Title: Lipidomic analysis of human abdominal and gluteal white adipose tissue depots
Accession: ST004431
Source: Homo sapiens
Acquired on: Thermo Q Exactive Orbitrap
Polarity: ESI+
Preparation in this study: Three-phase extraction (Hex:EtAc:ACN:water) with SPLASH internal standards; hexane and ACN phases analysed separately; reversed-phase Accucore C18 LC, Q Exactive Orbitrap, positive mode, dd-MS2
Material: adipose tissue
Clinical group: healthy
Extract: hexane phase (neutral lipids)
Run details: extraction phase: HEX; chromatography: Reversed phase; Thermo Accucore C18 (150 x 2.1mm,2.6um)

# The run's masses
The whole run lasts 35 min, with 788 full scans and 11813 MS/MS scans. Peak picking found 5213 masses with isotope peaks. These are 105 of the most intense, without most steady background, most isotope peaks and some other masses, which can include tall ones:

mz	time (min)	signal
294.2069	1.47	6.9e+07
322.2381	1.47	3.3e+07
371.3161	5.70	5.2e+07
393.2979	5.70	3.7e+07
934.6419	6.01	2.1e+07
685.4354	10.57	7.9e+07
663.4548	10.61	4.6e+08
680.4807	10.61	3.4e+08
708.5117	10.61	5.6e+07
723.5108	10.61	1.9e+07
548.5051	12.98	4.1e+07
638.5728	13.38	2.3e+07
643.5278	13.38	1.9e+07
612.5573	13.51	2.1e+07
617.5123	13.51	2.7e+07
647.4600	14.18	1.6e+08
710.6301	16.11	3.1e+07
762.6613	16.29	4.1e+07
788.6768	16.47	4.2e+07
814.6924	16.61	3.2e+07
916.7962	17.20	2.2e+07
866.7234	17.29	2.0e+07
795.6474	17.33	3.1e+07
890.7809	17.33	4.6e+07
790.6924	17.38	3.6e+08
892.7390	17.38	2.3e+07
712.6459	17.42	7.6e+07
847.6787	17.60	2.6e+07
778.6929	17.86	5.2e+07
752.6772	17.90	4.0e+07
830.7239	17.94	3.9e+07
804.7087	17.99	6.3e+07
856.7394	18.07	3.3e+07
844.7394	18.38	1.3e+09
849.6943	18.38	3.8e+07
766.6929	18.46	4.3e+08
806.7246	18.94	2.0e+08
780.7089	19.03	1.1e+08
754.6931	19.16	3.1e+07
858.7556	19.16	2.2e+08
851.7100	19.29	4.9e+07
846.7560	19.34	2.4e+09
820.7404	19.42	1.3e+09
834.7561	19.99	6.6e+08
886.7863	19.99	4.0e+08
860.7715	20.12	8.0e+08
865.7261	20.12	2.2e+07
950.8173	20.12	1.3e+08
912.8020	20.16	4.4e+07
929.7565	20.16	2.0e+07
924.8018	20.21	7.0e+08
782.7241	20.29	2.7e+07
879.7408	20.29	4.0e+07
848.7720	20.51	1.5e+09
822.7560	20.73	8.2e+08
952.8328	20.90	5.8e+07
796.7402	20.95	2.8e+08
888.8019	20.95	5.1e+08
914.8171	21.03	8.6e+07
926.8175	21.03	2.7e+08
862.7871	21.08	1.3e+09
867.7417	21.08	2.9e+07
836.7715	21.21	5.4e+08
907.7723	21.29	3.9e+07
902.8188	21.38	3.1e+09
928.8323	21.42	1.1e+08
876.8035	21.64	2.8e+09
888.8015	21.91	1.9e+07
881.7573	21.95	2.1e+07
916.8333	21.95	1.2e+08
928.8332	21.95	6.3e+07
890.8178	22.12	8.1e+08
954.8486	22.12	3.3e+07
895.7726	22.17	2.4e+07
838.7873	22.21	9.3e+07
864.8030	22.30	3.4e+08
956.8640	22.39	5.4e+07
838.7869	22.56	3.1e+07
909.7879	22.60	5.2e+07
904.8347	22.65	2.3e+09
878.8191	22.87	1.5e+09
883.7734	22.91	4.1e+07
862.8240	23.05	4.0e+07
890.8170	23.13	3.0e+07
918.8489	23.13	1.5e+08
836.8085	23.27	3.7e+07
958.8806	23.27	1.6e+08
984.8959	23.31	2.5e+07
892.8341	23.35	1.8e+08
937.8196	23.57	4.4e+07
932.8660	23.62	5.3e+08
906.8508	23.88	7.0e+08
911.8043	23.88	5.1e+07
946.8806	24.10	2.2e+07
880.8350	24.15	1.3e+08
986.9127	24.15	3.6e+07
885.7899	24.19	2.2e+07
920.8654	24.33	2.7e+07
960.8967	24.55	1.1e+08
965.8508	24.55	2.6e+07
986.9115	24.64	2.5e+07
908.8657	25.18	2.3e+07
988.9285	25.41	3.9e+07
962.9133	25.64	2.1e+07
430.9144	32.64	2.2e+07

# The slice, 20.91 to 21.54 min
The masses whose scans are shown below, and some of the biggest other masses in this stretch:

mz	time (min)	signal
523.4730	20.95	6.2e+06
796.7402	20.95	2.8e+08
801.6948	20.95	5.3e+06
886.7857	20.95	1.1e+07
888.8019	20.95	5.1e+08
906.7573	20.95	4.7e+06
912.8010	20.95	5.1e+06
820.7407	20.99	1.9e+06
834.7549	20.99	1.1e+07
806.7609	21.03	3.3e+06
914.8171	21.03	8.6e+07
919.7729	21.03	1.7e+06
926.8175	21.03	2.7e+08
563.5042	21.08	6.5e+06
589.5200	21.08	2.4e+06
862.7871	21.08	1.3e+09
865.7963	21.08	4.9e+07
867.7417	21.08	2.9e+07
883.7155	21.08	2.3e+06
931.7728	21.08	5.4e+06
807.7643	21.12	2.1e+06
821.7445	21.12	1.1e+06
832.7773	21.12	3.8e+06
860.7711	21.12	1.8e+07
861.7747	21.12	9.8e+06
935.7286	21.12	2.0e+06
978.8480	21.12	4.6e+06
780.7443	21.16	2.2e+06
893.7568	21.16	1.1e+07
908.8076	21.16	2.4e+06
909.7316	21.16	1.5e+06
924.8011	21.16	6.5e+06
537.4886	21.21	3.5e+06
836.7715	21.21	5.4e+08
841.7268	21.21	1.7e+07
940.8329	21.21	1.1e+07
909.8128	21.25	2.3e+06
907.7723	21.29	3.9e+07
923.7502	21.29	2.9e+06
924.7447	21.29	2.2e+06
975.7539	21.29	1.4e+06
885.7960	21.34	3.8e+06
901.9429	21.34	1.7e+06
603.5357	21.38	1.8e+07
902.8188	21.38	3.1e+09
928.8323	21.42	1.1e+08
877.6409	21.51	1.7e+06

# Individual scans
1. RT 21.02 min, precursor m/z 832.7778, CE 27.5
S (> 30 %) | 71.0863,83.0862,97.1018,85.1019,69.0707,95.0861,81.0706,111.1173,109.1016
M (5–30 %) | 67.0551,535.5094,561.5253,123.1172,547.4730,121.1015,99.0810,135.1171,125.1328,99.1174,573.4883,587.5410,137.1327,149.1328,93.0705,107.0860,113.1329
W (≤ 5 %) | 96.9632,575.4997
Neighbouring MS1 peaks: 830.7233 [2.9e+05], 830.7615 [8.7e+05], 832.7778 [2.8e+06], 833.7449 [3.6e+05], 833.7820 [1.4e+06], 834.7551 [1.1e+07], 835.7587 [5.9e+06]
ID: Ion C53H102NO5+, likely [M+NH4]+ of C53H98O5; structure open. (p = 0.91). Likely class: Glycerolipids.
Peak formulas, by exact mass: 67.0551: C5H7+; 69.0707: C5H9+; 71.0863: C5H11+; 81.0706: C6H9+; 83.0862: C6H11+; 85.1019: C6H13+; 93.0705: C7H9+; 95.0861: C7H11+; 97.1018: C7H13+; 99.0810: C6H11O+; 99.1174: C7H15+; 107.0860: C8H11+; 109.1016: C8H13+; 111.1173: C8H15+; 113.1329: C8H17+; 125.1328: C9H17+; 137.1327: C10H17+; 535.5094: C35H67O3+; 547.4730: C35H63O4+; 561.5253: C37H69O3+; 587.5410: C39H71O3+

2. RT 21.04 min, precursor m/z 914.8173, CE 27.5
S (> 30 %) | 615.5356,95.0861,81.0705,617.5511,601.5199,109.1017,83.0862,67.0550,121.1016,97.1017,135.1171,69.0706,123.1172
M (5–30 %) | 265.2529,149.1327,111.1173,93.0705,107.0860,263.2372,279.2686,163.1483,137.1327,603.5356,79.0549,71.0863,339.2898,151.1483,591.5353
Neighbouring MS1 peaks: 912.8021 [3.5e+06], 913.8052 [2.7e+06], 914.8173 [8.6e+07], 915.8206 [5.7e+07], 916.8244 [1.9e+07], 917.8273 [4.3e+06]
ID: triacylglycerol; TG 55:4; C58H104O6; [M+NH4]+.
Peak formulas, by exact mass: 67.0550: C5H7+; 69.0706: C5H9+; 71.0863: C5H11+; 79.0549: C6H7+; 81.0705: C6H9+; 83.0862: C6H11+; 93.0705: C7H9+; 95.0861: C7H11+; 97.1017: C7H13+; 107.0860: C8H11+; 109.1017: C8H13+; 111.1173: C8H15+; 137.1327: C10H17+; 151.1483: C11H19+; 163.1483: C12H19+; 263.2372: C18H31O+; 265.2529: C18H33O+; 279.2686: C19H35O+; 339.2898: C21H39O3+; 601.5199: C39H69O4+; 603.5356: C39H71O4+; 615.5356: C40H71O4+; 617.5511: C40H73O4+

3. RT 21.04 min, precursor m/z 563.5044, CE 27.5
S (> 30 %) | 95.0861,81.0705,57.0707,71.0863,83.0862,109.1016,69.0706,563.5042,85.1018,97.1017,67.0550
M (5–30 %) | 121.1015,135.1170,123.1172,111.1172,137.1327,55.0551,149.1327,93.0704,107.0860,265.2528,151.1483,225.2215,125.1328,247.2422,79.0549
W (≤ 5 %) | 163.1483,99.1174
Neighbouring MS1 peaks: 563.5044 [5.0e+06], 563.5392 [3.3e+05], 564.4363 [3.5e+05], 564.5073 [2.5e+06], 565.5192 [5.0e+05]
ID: Composition C36H67O4+; not identified further. (p = 0.99). Likely class: Glycerolipids.
Peak formulas, by exact mass: 55.0551: C4H7+; 57.0707: C4H9+; 67.0550: C5H7+; 69.0706: C5H9+; 71.0863: C5H11+; 79.0549: C6H7+; 81.0705: C6H9+; 83.0862: C6H11+; 85.1018: C6H13+; 93.0704: C7H9+; 95.0861: C7H11+; 97.1017: C7H13+; 99.1174: C7H15+; 107.0860: C8H11+; 109.1016: C8H13+; 111.1172: C8H15+; 125.1328: C9H17+; 137.1327: C10H17+; 151.1483: C11H19+; 163.1483: C12H19+; 225.2215: C15H29O+; 563.5042: precursor

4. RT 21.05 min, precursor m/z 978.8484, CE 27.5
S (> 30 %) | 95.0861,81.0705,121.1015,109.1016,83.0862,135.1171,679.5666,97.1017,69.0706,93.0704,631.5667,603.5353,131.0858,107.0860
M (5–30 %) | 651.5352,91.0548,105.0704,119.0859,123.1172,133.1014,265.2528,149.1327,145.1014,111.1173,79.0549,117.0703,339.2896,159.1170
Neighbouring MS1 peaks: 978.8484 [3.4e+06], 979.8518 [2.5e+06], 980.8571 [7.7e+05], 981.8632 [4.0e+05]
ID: Lipid: TG 60:7 (C63H108O6, [M+NH4]+).
Peak formulas, by exact mass: 69.0706: C5H9+; 79.0549: C6H7+; 81.0705: C6H9+; 83.0862: C6H11+; 91.0548: C7H7+; 93.0704: C7H9+; 95.0861: C7H11+; 97.1017: C7H13+; 105.0704: C8H9+; 107.0860: C8H11+; 109.1016: C8H13+; 111.1173: C8H15+; 117.0703: C9H9+; 119.0859: C9H11+; 131.0858: C10H11+; 133.1014: C10H13+; 145.1014: C11H13+; 159.1170: C12H15+

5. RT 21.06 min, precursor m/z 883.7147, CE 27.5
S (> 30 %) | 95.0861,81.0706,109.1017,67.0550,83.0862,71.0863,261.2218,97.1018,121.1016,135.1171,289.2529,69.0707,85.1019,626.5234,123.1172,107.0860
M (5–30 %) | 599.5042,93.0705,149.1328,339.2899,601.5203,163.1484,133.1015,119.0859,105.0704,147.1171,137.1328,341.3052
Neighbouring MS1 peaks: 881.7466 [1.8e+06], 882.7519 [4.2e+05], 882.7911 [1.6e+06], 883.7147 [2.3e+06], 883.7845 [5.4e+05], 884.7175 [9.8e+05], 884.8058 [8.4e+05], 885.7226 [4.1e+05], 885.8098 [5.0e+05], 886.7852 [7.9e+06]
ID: Best ion formula, uncertain: C54H100KO6+.
Peak formulas, by exact mass: 67.0550: C5H7+; 69.0707: C5H9+; 71.0863: C5H11+; 81.0706: C6H9+; 83.0862: C6H11+; 85.1019: C6H13+; 93.0705: C7H9+; 95.0861: C7H11+; 97.1018: C7H13+; 105.0704: C8H9+; 107.0860: C8H11+; 109.1017: C8H13+; 119.0859: C9H11+; 133.1015: C10H13+; 137.1328: C10H17+; 147.1171: C11H15+; 163.1484: C12H19+; 261.2218: C18H29O+; 289.2529: C20H33O+; 339.2899: C21H39O3+; 599.5042: C39H67O4+; 601.5203: C39H69O4+

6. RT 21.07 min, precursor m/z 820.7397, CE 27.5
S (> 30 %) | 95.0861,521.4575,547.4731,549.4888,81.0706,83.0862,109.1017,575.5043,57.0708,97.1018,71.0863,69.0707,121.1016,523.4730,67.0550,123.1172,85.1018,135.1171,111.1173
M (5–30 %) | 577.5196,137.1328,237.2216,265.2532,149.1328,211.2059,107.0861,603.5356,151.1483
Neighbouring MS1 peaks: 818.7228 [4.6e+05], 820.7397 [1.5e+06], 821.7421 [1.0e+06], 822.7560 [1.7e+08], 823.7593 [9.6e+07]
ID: Level 3: TG 48:2 | C51H94O6 | [M+NH4]+.
Peak formulas, by exact mass: 57.0708: C4H9+; 67.0550: C5H7+; 69.0707: C5H9+; 71.0863: C5H11+; 81.0706: C6H9+; 83.0862: C6H11+; 85.1018: C6H13+; 95.0861: C7H11+; 97.1018: C7H13+; 107.0861: C8H11+; 109.1017: C8H13+; 111.1173: C8H15+; 137.1328: C10H17+; 151.1483: C11H19+; 211.2059: C14H27O+; 237.2216: C16H29O+; 265.2532: C18H33O+; 521.4575: C33H61O4+; 523.4730: C33H63O4+; 547.4731: C35H63O4+; 549.4888: C35H65O4+; 575.5043: C37H67O4+; 603.5356: C39H71O4+

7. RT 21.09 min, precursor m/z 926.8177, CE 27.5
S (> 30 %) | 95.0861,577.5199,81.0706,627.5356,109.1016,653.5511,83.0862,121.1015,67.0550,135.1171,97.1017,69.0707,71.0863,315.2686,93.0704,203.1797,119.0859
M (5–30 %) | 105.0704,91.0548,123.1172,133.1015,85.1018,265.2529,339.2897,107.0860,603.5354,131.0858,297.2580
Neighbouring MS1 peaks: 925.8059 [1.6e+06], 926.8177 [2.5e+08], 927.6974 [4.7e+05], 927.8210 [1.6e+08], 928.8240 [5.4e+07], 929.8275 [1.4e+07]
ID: Level 3: TG 56:5 | C59H104O6 | [M+NH4]+.
Peak formulas, by exact mass: 67.0550: C5H7+; 69.0707: C5H9+; 71.0863: C5H11+; 81.0706: C6H9+; 83.0862: C6H11+; 85.1018: C6H13+; 91.0548: C7H7+; 93.0704: C7H9+; 95.0861: C7H11+; 97.1017: C7H13+; 105.0704: C8H9+; 107.0860: C8H11+; 109.1016: C8H13+; 119.0859: C9H11+; 131.0858: C10H11+; 133.1015: C10H13+; 203.1797: C15H23+; 265.2529: C18H33O+; 577.5199: C37H69O4+; 603.5354: C39H71O4+; 627.5356: C41H71O4+; 653.5511: C43H73O4+

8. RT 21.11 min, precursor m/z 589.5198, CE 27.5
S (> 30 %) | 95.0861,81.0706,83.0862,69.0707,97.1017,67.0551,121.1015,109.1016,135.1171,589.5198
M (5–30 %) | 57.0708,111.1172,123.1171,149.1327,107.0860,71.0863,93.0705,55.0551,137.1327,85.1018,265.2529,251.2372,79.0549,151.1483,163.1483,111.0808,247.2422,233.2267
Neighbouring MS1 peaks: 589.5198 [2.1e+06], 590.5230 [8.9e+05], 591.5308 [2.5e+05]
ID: Composition C38H69O4+; not identified further. (p = 0.99). Likely class: Glycerolipids.
Peak formulas, by exact mass: 55.0551: C4H7+; 57.0708: C4H9+; 67.0551: C5H7+; 69.0707: C5H9+; 71.0863: C5H11+; 79.0549: C6H7+; 81.0706: C6H9+; 83.0862: C6H11+; 85.1018: C6H13+; 93.0705: C7H9+; 95.0861: C7H11+; 97.1017: C7H13+; 107.0860: C8H11+; 109.1016: C8H13+; 111.0808: C7H11O+; 111.1172: C8H15+; 137.1327: C10H17+; 151.1483: C11H19+; 163.1483: C12H19+; 233.2267: C17H29+; 589.5198: precursor

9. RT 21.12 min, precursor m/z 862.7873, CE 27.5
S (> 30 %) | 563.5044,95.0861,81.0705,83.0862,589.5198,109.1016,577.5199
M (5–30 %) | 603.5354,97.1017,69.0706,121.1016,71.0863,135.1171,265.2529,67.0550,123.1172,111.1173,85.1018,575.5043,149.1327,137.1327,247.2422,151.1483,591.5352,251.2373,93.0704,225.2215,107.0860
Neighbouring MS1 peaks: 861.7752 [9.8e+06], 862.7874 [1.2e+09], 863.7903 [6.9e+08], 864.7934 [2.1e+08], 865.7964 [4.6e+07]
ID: Elutes with scan 5, and the two masses fit one molecule, C54H100O6, as [M+K]+ there and [M+NH4]+ here. Lipid: TG 51:2 (C54H100O6, [M+NH4]+).
Peak formulas, by exact mass: 67.0550: C5H7+; 69.0706: C5H9+; 71.0863: C5H11+; 81.0705: C6H9+; 83.0862: C6H11+; 85.1018: C6H13+; 93.0704: C7H9+; 95.0861: C7H11+; 97.1017: C7H13+; 107.0860: C8H11+; 109.1016: C8H13+; 111.1173: C8H15+; 137.1327: C10H17+; 151.1483: C11H19+; 225.2215: C15H29O+; 251.2373: C17H31O+; 265.2529: C18H33O+; 563.5044: C36H67O4+; 575.5043: C37H67O4+; 577.5199: C37H69O4+; 589.5198: C38H69O4+; 603.5354: C39H71O4+

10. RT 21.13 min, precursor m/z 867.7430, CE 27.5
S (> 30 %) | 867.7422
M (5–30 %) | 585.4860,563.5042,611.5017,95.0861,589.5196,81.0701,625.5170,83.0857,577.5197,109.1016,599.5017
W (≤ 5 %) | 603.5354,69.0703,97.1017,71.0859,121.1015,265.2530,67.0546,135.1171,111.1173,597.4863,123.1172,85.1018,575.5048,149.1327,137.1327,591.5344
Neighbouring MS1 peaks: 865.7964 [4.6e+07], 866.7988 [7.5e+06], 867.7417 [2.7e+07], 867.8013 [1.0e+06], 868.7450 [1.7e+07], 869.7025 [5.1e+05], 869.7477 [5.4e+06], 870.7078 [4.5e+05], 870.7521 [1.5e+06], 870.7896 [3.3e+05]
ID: Appears at about the same time as scan 9, and together they fit one molecule, C54H100O6, as [M+NH4]+ there and [M+Na]+ here. That would make the ion C54H100NaO6+.
Peak formulas, by exact mass: 67.0546: C5H7+; 69.0703: C5H9+; 71.0859: C5H11+; 81.0701: C6H9+; 83.0857: C6H11+; 85.1018: C6H13+; 95.0861: C7H11+; 97.1017: C7H13+; 109.1016: C8H13+; 111.1173: C8H15+; 137.1327: C10H17+; 265.2530: C18H33O+; 585.4860: C36H66NaO4+; 589.5196: C36H70NaO4+; 591.5344: C36H72NaO4+; 597.4863: C37H66NaO4+; 599.5017: C37H68NaO4+; 611.5017: C38H68NaO4+; 867.7422: precursor

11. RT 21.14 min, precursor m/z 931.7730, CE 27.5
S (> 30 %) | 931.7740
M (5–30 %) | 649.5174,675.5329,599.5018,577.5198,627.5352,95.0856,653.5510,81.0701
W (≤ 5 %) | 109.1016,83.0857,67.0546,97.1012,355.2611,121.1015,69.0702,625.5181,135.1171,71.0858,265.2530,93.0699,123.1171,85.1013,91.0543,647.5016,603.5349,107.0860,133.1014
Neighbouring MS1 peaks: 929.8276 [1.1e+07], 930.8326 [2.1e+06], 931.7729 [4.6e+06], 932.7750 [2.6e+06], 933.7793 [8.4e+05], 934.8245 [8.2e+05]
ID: Comes out with scan 7, and the two masses fit one molecule, C59H104O6, as [M+NH4]+ there and [M+Na]+ here. That would make the ion C59H104NaO6+.
Peak formulas, by exact mass: 67.0546: C5H7+; 69.0702: C5H9+; 71.0858: C5H11+; 81.0701: C6H9+; 83.0857: C6H11+; 85.1013: C6H13+; 91.0543: C7H7+; 93.0699: C7H9+; 95.0856: C7H11+; 97.1012: C7H13+; 107.0860: C8H11+; 109.1016: C8H13+; 133.1014: C10H13+; 265.2530: C18H33O+; 599.5018: C37H68NaO4+; 603.5349: C37H72NaO4+; 625.5181: C39H70NaO4+; 627.5352: C39H72NaO4+; 649.5174: C41H70NaO4+; 653.5510: C41H74NaO4+; 931.7740: precursor

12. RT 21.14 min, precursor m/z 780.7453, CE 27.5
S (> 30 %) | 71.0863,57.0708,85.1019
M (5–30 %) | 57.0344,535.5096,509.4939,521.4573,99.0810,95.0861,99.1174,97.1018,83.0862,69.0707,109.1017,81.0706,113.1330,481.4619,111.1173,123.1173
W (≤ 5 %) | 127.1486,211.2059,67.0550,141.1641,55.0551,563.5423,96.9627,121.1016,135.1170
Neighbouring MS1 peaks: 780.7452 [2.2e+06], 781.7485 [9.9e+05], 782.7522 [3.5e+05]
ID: Ion C49H98NO5+, likely [M+NH4]+ of C49H94O5; structure open. (p = 0.97). Likely class: Glycerolipids.
Peak formulas, by exact mass: 57.0344: C3H5O+; 57.0708: C4H9+; 69.0707: C5H9+; 71.0863: C5H11+; 81.0706: C6H9+; 83.0862: C6H11+; 85.1019: C6H13+; 95.0861: C7H11+; 97.1018: C7H13+; 99.0810: C6H11O+; 99.1174: C7H15+; 109.1017: C8H13+; 111.1173: C8H15+; 113.1330: C8H17+; 127.1486: C9H19+; 509.4939: C33H65O3+; 535.5096: C35H67O3+

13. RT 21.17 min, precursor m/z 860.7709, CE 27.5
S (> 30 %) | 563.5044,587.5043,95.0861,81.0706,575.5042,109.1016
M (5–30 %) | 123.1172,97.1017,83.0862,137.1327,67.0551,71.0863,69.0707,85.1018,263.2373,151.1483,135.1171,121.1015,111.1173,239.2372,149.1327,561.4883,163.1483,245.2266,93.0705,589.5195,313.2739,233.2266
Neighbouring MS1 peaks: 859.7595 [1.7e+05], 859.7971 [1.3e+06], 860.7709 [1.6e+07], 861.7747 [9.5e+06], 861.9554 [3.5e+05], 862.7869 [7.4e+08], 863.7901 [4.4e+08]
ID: [M+NH4]+ of TG 51:3, C54H98O6 (rule-based lipid annotation).
Peak formulas, by exact mass: 67.0551: C5H7+; 69.0707: C5H9+; 71.0863: C5H11+; 81.0706: C6H9+; 83.0862: C6H11+; 85.1018: C6H13+; 93.0705: C7H9+; 95.0861: C7H11+; 97.1017: C7H13+; 109.1016: C8H13+; 111.1173: C8H15+; 137.1327: C10H17+; 151.1483: C11H19+; 163.1483: C12H19+; 233.2266: C17H29+; 239.2372: C16H31O+; 245.2266: C18H29+; 263.2373: C18H31O+; 563.5044: C36H67O4+; 575.5042: C37H67O4+; 587.5043: C38H67O4+

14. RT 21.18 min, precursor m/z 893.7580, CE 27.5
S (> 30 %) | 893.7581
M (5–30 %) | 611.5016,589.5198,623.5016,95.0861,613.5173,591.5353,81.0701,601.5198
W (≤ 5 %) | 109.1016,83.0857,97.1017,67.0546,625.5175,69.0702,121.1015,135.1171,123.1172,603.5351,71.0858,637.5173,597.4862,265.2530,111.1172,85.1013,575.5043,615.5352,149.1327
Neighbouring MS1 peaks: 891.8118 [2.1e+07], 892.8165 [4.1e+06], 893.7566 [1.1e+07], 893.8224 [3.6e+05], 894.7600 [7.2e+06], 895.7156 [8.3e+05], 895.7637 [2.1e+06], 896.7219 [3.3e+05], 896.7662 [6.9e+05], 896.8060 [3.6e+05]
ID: Composition C56H102NaO6+; not identified further. (p = 0.95). Likely class: Glycerolipids.
Peak formulas, by exact mass: 67.0546: C5H7+; 69.0702: C5H9+; 71.0858: C5H11+; 81.0701: C6H9+; 83.0857: C6H11+; 85.1013: C6H13+; 95.0861: C7H11+; 97.1017: C7H13+; 109.1016: C8H13+; 111.1172: C8H15+; 265.2530: C18H33O+; 591.5353: C36H72NaO4+; 597.4862: C37H66NaO4+; 603.5351: C37H72NaO4+; 615.5352: C38H72NaO4+; 625.5175: C39H70NaO4+; 893.7581: precursor

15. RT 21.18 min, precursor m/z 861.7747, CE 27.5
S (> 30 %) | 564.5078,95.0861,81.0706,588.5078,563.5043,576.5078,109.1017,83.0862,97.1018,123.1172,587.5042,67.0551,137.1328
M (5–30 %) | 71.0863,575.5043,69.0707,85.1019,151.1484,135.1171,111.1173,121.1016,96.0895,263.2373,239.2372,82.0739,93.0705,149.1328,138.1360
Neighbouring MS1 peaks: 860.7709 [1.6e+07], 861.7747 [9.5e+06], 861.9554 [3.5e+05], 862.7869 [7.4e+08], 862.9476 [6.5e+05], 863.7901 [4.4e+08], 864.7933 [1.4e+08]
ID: Composition C54H102NO6+; not identified further. (p = 0.96) Likely class: Glycerolipids. What was isolated is the M+1 isotope of that ion.

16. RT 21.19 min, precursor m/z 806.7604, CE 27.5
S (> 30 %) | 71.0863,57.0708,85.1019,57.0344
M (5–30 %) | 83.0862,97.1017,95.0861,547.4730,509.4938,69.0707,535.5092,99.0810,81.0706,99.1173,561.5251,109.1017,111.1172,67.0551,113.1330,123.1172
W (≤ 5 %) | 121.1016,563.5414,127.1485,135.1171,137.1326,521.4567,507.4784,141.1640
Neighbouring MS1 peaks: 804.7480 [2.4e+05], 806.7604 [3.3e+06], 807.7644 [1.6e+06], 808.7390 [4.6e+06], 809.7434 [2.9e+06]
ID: Ion C51H100NO5+, likely [M+NH4]+ of C51H96O5; structure open. (p = 0.93). Likely class: Glycerolipids.
Peak formulas, by exact mass: 57.0344: C3H5O+; 57.0708: C4H9+; 67.0551: C5H7+; 69.0707: C5H9+; 71.0863: C5H11+; 81.0706: C6H9+; 83.0862: C6H11+; 85.1019: C6H13+; 95.0861: C7H11+; 97.1017: C7H13+; 99.0810: C6H11O+; 99.1173: C7H15+; 109.1017: C8H13+; 111.1172: C8H15+; 113.1330: C8H17+; 509.4938: C33H65O3+; 535.5092: C35H67O3+; 561.5251: C37H69O3+; 563.5414: C37H71O3+

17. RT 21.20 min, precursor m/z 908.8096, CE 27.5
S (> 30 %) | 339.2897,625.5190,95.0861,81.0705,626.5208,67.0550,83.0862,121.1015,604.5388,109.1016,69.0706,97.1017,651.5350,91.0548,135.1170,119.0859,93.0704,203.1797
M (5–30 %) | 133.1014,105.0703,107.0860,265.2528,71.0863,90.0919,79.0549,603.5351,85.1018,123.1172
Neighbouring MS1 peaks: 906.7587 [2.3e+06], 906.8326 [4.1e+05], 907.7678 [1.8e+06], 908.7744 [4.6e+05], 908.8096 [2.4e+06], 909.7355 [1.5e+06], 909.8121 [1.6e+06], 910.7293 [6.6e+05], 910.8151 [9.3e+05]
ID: Best ion formula, uncertain: C59H106NO5+. This ion alone may not settle the call. (p = 0.75).
Peak formulas, by exact mass: 67.0550: C5H7+; 69.0706: C5H9+; 71.0863: C5H11+; 79.0549: C6H7+; 81.0705: C6H9+; 83.0862: C6H11+; 85.1018: C6H13+; 90.0919: C4H12NO+; 91.0548: C7H7+; 93.0704: C7H9+; 95.0861: C7H11+; 97.1017: C7H13+; 105.0703: C8H9+; 107.0860: C8H11+; 109.1016: C8H13+; 119.0859: C9H11+; 133.1014: C10H13+; 203.1797: C15H23+

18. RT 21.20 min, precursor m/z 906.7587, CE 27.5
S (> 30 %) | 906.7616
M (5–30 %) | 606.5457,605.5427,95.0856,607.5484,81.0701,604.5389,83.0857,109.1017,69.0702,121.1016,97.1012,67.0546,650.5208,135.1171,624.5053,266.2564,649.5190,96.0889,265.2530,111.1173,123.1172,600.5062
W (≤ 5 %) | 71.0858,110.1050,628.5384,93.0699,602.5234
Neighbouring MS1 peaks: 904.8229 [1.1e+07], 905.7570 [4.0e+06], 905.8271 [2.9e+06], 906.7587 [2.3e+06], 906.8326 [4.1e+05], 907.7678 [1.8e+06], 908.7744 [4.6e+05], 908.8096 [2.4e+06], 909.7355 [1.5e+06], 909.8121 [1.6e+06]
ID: Best ion formula, uncertain: C57H102NaO6+. (p = 0.89) Likely class: Glycerolipids. What was isolated is the M+1 isotope of that ion.

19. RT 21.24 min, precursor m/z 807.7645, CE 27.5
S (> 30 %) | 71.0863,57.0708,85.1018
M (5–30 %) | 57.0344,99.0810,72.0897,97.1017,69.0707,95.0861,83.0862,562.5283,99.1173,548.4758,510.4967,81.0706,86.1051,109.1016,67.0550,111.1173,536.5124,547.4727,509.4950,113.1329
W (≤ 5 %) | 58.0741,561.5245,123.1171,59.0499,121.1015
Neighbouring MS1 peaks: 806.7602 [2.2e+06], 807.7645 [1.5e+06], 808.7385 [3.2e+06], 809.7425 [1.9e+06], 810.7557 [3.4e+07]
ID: Best ion formula, uncertain: C51H100NO5+.

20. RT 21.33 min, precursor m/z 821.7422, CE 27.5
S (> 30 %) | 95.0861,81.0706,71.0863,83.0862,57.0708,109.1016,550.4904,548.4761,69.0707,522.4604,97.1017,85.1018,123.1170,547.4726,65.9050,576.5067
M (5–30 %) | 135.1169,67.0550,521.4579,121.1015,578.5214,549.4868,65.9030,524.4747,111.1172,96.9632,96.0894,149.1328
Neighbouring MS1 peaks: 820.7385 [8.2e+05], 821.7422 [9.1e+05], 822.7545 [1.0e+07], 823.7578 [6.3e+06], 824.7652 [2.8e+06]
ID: Best ion formula, uncertain: C51H98NO6+.

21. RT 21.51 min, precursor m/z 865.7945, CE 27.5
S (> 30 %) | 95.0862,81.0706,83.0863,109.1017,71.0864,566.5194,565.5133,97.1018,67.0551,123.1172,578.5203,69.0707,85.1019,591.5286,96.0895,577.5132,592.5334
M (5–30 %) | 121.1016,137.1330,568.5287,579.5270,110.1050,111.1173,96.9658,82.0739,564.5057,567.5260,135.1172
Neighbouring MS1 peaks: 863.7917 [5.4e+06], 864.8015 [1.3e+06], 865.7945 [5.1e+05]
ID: Composition C53H105N2O6+; not identified further. This ion alone may not settle the call. (p = 0.96).
Peak formulas, by exact mass: 67.0551: C5H7+; 69.0707: C5H9+; 71.0864: C5H11+; 81.0706: C6H9+; 83.0863: C6H11+; 85.1019: C6H13+; 95.0862: C7H11+; 97.1018: C7H13+; 109.1017: C8H13+; 111.1173: C8H15+; 137.1330: C10H17+; 592.5334: C37H70NO4+

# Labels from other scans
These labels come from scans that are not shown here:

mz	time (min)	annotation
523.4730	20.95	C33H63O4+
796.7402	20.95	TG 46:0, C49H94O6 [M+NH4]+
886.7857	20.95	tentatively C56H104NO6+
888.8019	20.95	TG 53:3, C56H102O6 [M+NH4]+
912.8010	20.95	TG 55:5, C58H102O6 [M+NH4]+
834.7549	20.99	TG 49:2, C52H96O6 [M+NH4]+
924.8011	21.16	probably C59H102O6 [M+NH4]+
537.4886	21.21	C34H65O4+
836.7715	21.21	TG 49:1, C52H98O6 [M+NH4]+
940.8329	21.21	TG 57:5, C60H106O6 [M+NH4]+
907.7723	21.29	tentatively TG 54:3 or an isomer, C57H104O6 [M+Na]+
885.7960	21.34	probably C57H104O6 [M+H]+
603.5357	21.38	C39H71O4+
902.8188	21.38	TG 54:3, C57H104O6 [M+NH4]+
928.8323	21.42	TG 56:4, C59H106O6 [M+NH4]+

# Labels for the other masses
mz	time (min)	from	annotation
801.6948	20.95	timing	probably [M+Na]+ of the molecule that gives 796.7402 (TG 46:0)
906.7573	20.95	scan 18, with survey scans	probably an isotope peak of 905.7572
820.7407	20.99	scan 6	TG 48:2, C51H94O6 [M+NH4]+
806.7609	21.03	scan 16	probably C51H96O5 [M+NH4]+
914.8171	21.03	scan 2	TG 55:4, C58H104O6 [M+NH4]+
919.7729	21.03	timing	probably [M+Na]+ of the molecule that gives 914.8171 (TG 55:4)
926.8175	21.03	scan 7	TG 56:5, C59H104O6 [M+NH4]+
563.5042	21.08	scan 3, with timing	C36H67O4+, probably an in-source fragment of the molecule that gives 862.7871 (TG 51:2)
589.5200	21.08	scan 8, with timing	C38H69O4+, probably an in-source fragment of the molecule that gives 862.7871 (TG 51:2)
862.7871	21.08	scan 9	TG 51:2, C54H100O6 [M+NH4]+
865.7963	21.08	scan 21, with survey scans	probably an isotope peak of 862.7871, and not the ion that its scan alone suggests
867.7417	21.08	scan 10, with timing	probably [M+Na]+ of the molecule that gives 862.7871 (TG 51:2)
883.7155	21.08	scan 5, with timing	probably [M+K]+ of the molecule that gives 862.7871 (TG 51:2)
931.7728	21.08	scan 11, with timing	probably [M+Na]+ of the molecule that gives 926.8175 (TG 56:5)
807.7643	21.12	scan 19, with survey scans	probably an isotope peak of 806.7609
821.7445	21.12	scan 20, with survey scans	probably an isotope peak of 820.7407
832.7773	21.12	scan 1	probably C53H98O5 [M+NH4]+
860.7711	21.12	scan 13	TG 51:3, C54H98O6 [M+NH4]+
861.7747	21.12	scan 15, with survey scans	probably an isotope peak of 860.7711
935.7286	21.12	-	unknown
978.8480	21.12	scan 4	TG 60:7, C63H108O6 [M+NH4]+
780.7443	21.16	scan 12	probably C49H94O5 [M+NH4]+
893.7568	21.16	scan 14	C56H102NaO6+
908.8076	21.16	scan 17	tentatively C59H106NO5+
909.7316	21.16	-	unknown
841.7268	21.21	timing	probably [M+Na]+ of the molecule that gives 836.7715 (TG 49:1)
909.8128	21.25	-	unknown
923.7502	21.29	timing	probably [M+K]+ of the molecule that gives 885.7960 (C57H104O6)
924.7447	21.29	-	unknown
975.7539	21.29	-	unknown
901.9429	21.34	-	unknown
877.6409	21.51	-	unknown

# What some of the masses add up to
- At 20.95 min, 2 masses probably come from one molecule, TG 46:0 (C49H94O6): 796.7402 [M+NH4]+ and 801.6948 [M+Na]+.
- At 21.03 min, 2 masses probably come from one molecule, TG 56:5 (C59H104O6): 926.8175 [M+NH4]+ and 931.7728 [M+Na]+.
- At 21.03 min, 2 masses probably come from one molecule, TG 55:4 (C58H104O6): 914.8171 [M+NH4]+ and 919.7729 [M+Na]+.
- At 21.08 min, 5 masses probably come from one molecule, TG 51:2 (C54H100O6): 862.7871 [M+NH4]+, 867.7417 [M+Na]+, 883.7155 [M+K]+, 563.5042 fragment and 589.5200 fragment.
- At 21.21 min, 2 masses probably come from one molecule, TG 49:1 (C52H98O6): 836.7715 [M+NH4]+ and 841.7268 [M+Na]+.
- At 21.34 min, 2 masses probably come from one molecule, C57H104O6: 885.7960 [M+H]+ and 923.7502 [M+K]+.